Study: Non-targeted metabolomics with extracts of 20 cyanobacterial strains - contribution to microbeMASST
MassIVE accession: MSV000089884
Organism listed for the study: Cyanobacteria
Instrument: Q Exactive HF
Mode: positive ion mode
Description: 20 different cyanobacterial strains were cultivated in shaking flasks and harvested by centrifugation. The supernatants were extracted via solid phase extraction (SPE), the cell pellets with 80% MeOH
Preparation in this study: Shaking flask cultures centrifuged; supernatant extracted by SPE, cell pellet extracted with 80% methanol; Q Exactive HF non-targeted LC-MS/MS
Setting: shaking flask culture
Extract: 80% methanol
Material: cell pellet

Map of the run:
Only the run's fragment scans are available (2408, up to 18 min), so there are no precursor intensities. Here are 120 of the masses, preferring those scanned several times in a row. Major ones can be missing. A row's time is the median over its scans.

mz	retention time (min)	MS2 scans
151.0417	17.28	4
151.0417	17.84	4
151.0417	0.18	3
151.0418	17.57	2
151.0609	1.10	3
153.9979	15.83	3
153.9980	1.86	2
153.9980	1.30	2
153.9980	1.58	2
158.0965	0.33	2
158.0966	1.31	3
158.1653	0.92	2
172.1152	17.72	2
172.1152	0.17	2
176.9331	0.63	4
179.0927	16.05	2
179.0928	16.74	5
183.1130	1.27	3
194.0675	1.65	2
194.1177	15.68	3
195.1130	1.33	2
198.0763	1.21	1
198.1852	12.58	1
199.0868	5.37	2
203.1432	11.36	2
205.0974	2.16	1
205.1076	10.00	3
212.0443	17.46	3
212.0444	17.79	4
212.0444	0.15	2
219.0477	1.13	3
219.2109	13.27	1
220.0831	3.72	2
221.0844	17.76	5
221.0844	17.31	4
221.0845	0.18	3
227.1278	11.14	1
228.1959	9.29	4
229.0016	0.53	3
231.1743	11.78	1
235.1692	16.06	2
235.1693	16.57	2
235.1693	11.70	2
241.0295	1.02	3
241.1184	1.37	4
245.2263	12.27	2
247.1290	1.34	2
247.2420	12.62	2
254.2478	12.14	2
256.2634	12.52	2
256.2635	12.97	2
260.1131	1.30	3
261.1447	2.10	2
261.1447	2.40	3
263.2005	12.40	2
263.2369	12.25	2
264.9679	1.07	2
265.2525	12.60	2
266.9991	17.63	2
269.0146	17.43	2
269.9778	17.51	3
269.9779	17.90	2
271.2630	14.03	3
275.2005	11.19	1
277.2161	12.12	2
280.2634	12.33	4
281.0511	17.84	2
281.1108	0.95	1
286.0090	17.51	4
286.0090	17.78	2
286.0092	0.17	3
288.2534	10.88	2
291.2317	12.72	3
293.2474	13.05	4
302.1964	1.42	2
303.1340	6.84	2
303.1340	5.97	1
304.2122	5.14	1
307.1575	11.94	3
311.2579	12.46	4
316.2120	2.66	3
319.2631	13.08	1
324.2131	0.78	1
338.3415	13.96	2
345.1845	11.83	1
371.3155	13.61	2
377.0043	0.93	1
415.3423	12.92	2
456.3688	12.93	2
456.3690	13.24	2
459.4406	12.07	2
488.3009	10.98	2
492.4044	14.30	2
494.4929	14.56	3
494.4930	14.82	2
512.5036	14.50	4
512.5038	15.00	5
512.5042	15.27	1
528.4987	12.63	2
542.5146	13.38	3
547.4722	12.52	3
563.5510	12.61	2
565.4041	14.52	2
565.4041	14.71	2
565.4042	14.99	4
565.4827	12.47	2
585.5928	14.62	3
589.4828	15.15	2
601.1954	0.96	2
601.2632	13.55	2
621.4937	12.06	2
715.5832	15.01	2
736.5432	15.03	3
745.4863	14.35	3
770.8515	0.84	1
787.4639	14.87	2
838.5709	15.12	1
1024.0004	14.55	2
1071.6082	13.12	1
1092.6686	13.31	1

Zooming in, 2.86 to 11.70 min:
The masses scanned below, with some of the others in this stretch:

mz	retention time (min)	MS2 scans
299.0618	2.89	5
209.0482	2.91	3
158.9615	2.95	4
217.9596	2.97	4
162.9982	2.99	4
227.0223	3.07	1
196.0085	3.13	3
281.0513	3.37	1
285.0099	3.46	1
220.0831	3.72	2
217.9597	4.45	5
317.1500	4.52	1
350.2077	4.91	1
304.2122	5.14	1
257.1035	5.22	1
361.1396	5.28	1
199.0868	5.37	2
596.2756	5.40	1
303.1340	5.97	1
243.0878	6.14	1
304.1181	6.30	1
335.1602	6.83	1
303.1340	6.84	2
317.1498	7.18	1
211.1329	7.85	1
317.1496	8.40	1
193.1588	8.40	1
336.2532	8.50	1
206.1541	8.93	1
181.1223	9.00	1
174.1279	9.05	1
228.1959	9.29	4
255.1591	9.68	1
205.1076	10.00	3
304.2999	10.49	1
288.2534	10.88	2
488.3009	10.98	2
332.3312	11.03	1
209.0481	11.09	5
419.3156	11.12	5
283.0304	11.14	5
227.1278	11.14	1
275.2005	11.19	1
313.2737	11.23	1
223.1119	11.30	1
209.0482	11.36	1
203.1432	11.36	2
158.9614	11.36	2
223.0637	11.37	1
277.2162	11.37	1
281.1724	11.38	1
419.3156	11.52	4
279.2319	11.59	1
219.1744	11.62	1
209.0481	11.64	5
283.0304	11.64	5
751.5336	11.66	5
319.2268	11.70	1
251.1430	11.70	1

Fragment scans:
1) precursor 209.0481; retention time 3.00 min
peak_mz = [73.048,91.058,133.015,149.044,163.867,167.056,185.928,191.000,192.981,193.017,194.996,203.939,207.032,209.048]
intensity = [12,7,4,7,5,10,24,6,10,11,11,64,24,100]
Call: Likely inorganic or metal-containing ion. This scan alone may not settle the call. Estimated probability 0.78.

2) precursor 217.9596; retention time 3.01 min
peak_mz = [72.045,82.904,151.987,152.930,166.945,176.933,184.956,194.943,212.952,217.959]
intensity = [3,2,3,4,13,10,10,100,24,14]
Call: Likely inorganic or metal-containing ion. Estimated probability 0.80.

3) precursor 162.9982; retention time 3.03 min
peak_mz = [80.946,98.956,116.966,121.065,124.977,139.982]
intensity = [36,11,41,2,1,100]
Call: Likely inorganic or metal-containing ion. Estimated probability 0.80.

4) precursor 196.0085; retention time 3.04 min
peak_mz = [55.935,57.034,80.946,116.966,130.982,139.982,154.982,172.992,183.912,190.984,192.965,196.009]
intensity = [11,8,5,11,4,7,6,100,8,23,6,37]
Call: Likely inorganic or metal-containing ion. Estimated probability 0.80.

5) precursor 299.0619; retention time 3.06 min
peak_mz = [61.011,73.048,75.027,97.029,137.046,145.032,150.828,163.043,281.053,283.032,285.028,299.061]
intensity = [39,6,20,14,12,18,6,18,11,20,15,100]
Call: Mass differences fit H2O to 281.053. Low-mass fragments fit 137.046 C5H5N4O+, 97.029 C5H5O2+. Formula: undetermined. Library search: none.

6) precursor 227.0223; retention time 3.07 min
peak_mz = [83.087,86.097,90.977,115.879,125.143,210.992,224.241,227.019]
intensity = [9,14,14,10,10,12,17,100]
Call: Likely inorganic or metal-containing ion. This scan alone may not settle the call. Estimated probability 0.78.

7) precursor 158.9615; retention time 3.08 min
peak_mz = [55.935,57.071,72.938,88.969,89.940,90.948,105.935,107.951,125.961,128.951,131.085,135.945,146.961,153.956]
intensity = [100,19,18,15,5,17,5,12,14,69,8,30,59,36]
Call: Likely salt cluster ion. Estimated probability 0.80.

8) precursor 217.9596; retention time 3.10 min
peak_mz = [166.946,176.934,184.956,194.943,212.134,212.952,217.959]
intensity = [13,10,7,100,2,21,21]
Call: Likely inorganic or metal-containing ion. Estimated probability 0.80.

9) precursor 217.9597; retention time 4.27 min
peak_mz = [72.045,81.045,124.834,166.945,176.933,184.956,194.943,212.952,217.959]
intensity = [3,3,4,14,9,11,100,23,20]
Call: Likely inorganic or metal-containing ion. Estimated probability 0.80.

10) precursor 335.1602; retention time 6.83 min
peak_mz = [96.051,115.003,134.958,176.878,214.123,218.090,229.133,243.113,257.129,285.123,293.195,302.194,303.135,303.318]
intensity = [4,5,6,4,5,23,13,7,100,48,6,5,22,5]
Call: C17H23N2O5+; most likely C17H22N2O5 as [M+H]+. No structure assigned. Estimated probability 0.90.
Peak assignments: 115.003 C4H3O4+; 214.123 C14H16NO+; 243.113 C14H15N2O2+; 257.129 C15H17N2O2+; 303.135 C16H19N2O4+

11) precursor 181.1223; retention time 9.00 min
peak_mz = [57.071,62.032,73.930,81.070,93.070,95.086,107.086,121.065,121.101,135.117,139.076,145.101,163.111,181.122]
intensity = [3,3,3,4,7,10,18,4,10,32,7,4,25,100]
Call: [M+H]+ of C11H16O2, probably Dihydroactinidiolide, CC1(C)CCCC2(C)OC(=O)C=C12. Estimated probability 0.82.
Peak assignments: 57.071 C4H9+; 81.070 C6H9+; 93.070 C7H9+; 95.086 C7H11+; 107.086 C8H11+; 121.065 C8H9O+; 121.101 C9H13+; 135.117 C10H15+; 139.076 C8H11O2+; 145.101 C11H13+; 163.111 C11H15O+; 181.122 C11H17O2+ (precursor)
Possible structures for C11H16O2 [M+H]+ (probability): Dihydroactinidiolide, CC1(C)CCCC2(C)OC(=O)C=C12: 0.82; not listed: 0.18

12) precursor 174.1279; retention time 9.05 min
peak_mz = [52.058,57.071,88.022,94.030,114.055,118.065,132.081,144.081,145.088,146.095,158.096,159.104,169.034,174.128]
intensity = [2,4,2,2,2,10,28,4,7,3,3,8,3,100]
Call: Likely 2,2,4-Trimethyl-1,2-dihydroquinoline, CC1=CC(C)(C)Nc2ccccc21 or a close isomer (C12H15N, [M+H]+). Estimated probability 0.85. Class: Quinolines and derivatives.
Peak assignments: 57.071 C4H9+; 118.065 C8H8N+; 132.081 C9H10N+; 144.081 C10H10N+; 145.088 C10H11N+•; 158.096 C11H12N+; 159.104 C11H13N+•; 174.128 C12H16N+ (precursor)
Possible structures for C12H15N [M+H]+ (probability): 2,2,4-Trimethyl-1,2-dihydroquinoline, CC1=CC(C)(C)Nc2ccccc21: 0.45; not listed: 0.55

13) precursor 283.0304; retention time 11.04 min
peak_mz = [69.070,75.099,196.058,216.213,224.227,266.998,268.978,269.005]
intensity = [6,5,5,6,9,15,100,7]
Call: Reads as iron adduct ion (FeC8H19O5S+). Estimated probability 0.52.

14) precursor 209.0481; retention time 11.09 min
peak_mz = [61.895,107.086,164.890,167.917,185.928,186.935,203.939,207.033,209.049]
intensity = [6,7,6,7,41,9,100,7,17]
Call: Likely inorganic or metal-containing ion. Estimated probability 0.80.

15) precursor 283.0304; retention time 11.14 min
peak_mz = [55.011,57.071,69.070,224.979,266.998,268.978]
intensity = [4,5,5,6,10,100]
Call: Low-mass fragments fit 69.070 C5H9+, 57.071 C4H9+. Formula: undetermined. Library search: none.

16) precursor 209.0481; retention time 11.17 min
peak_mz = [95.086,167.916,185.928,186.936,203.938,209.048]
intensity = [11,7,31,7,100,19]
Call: Likely inorganic or metal-containing ion. This scan alone may not settle the call. Estimated probability 0.78.

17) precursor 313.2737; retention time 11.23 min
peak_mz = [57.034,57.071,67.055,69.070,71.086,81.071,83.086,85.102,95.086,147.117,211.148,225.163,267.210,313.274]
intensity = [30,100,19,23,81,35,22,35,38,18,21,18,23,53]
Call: Likely the lipid MG 16:0 (C19H38O4, [M+H-H2O]+). Estimated probability 0.82.
Peak assignments: 57.034 C3H5O+; 57.071 C4H9+; 67.055 C5H7+; 69.070 C5H9+; 71.086 C5H11+; 81.071 C6H9+; 83.086 C6H11+; 85.102 C6H13+; 95.086 C7H11+; 147.117 C11H15+; 313.274 C19H37O3+ (precursor)

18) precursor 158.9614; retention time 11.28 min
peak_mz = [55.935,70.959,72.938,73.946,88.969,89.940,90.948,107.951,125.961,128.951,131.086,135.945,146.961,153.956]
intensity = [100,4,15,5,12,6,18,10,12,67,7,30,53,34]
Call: Likely salt cluster ion. Estimated probability 0.80.

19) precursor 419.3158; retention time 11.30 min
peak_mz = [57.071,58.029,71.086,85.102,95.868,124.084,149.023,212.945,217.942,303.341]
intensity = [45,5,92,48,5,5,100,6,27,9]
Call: Candidate ion formulas, none certain: C26H43O4+ 0.85. Top candidate: [M+H]+ of C26H42O4. If C26H43O4+: fragment formulas: 149.023 C8H5O3+, 85.102 C6H13+, 71.086 C5H11+, 57.071 C4H9+. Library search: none.

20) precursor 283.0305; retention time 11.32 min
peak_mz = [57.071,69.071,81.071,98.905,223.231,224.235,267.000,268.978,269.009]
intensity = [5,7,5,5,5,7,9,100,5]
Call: Low-mass fragments fit 81.071 C6H9+, 69.071 C5H9+. Formula: undetermined. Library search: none.

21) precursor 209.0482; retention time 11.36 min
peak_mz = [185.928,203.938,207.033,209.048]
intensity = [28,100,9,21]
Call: Likely inorganic or metal-containing ion. Estimated probability 0.80.

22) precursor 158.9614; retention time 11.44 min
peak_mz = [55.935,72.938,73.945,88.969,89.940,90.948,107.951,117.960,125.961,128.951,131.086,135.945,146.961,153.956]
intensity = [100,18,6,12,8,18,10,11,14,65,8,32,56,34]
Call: Likely salt cluster ion. Estimated probability 0.80.

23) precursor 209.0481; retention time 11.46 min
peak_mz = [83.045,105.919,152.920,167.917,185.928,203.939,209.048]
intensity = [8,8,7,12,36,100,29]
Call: Likely inorganic or metal-containing ion. Estimated probability 0.80.

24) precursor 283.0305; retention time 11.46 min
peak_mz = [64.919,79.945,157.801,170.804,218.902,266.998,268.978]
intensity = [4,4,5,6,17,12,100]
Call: Likely inorganic or metal-containing ion. Estimated probability 0.65.

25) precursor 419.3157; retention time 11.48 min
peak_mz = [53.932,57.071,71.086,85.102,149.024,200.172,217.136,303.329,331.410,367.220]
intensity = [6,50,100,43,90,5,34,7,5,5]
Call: Candidate ion formulas, none certain: C26H43O4+ 0.85. Top candidate: [M+H]+ of C26H42O4. If C26H43O4+: assigned ions: 149.024 C8H5O3+, 85.102 C6H13+, 71.086 C5H11+, 57.071 C4H9+. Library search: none.

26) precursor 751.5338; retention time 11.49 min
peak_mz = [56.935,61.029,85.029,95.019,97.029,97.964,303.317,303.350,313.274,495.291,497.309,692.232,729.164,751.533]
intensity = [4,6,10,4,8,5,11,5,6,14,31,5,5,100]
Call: Low-mass fragments fit 97.029 C5H5O2+, 85.029 C4H5O2+, 61.029 C2H5O2+. Formula: undetermined. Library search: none.

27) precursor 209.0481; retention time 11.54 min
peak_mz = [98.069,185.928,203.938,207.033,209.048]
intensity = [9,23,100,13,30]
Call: Likely inorganic or metal-containing ion. Estimated probability 0.80.

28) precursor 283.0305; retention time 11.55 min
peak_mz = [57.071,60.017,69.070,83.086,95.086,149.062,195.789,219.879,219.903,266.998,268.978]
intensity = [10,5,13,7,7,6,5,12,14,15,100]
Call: Likely inorganic or metal-containing ion. This scan alone may not settle the call. Estimated probability 0.78.

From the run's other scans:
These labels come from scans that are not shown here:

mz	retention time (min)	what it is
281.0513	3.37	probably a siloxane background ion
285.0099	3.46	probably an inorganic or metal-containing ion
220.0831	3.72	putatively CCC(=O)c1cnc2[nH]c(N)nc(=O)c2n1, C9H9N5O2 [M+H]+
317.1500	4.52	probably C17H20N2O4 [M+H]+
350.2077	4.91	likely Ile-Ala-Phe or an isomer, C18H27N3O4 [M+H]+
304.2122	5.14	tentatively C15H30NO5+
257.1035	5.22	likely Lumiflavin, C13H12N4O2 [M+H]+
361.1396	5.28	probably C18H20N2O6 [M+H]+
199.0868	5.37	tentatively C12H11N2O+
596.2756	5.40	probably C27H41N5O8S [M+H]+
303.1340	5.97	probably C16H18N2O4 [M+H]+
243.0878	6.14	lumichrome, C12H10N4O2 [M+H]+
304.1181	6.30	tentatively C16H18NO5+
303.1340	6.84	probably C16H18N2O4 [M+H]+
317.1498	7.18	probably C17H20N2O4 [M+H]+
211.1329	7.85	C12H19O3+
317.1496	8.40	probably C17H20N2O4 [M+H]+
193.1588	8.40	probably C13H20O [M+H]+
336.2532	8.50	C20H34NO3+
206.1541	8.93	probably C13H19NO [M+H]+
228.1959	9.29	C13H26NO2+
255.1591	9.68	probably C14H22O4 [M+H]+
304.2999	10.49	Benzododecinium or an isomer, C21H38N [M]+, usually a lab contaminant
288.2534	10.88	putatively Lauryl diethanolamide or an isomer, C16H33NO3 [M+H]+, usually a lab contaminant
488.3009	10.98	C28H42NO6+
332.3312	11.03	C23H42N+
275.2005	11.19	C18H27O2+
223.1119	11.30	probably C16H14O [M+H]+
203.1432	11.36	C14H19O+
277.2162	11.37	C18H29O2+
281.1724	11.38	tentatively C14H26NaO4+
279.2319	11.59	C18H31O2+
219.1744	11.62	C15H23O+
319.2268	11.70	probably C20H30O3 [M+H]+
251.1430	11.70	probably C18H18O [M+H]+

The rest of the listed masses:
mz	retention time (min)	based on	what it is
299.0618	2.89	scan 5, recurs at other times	unknown (perhaps background, or a peak's tail)
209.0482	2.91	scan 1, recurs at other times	probably an inorganic or metal-containing ion (perhaps background, or a peak's tail)
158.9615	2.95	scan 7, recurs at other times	probably a salt cluster ion (perhaps background, or a peak's tail)
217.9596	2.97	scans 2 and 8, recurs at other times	probably an inorganic or metal-containing ion (perhaps background, or a peak's tail)
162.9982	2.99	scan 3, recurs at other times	probably an inorganic or metal-containing ion (perhaps background, or a peak's tail)
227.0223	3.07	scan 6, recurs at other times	probably an inorganic or metal-containing ion (perhaps background, or a peak's tail)
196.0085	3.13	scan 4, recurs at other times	probably an inorganic or metal-containing ion (perhaps background, or a peak's tail)
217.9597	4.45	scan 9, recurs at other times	probably an inorganic or metal-containing ion (perhaps background, or a peak's tail)
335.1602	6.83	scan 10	probably C17H22N2O5 [M+H]+
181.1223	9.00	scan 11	likely Dihydroactinidiolide, C11H16O2 [M+H]+
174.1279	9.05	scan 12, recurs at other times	likely 2,2,4-Trimethyl-1,2-dihydroquinoline or an isomer, C12H15N [M+H]+, usually a lab contaminant (perhaps background, or a peak's tail)
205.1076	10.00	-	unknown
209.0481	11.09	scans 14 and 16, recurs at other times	probably an inorganic or metal-containing ion (perhaps background, or a peak's tail)
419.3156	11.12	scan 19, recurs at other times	unknown (perhaps background, or a peak's tail)
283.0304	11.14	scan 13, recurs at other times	probably an iron adduct ion (perhaps background, or a peak's tail)
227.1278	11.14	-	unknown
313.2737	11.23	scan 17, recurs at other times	likely MG 16:0, C19H38O4 [M+H-H2O]+ (perhaps background, or a peak's tail)
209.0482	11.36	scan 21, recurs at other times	probably an inorganic or metal-containing ion (perhaps background, or a peak's tail)
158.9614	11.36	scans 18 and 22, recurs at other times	probably a salt cluster ion (perhaps background, or a peak's tail)
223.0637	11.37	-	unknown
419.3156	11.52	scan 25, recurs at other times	unknown (perhaps background, or a peak's tail)
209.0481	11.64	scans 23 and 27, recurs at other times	probably an inorganic or metal-containing ion (perhaps background, or a peak's tail)
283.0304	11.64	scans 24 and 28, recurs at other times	probably an inorganic or metal-containing ion (perhaps background, or a peak's tail)
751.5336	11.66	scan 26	unknown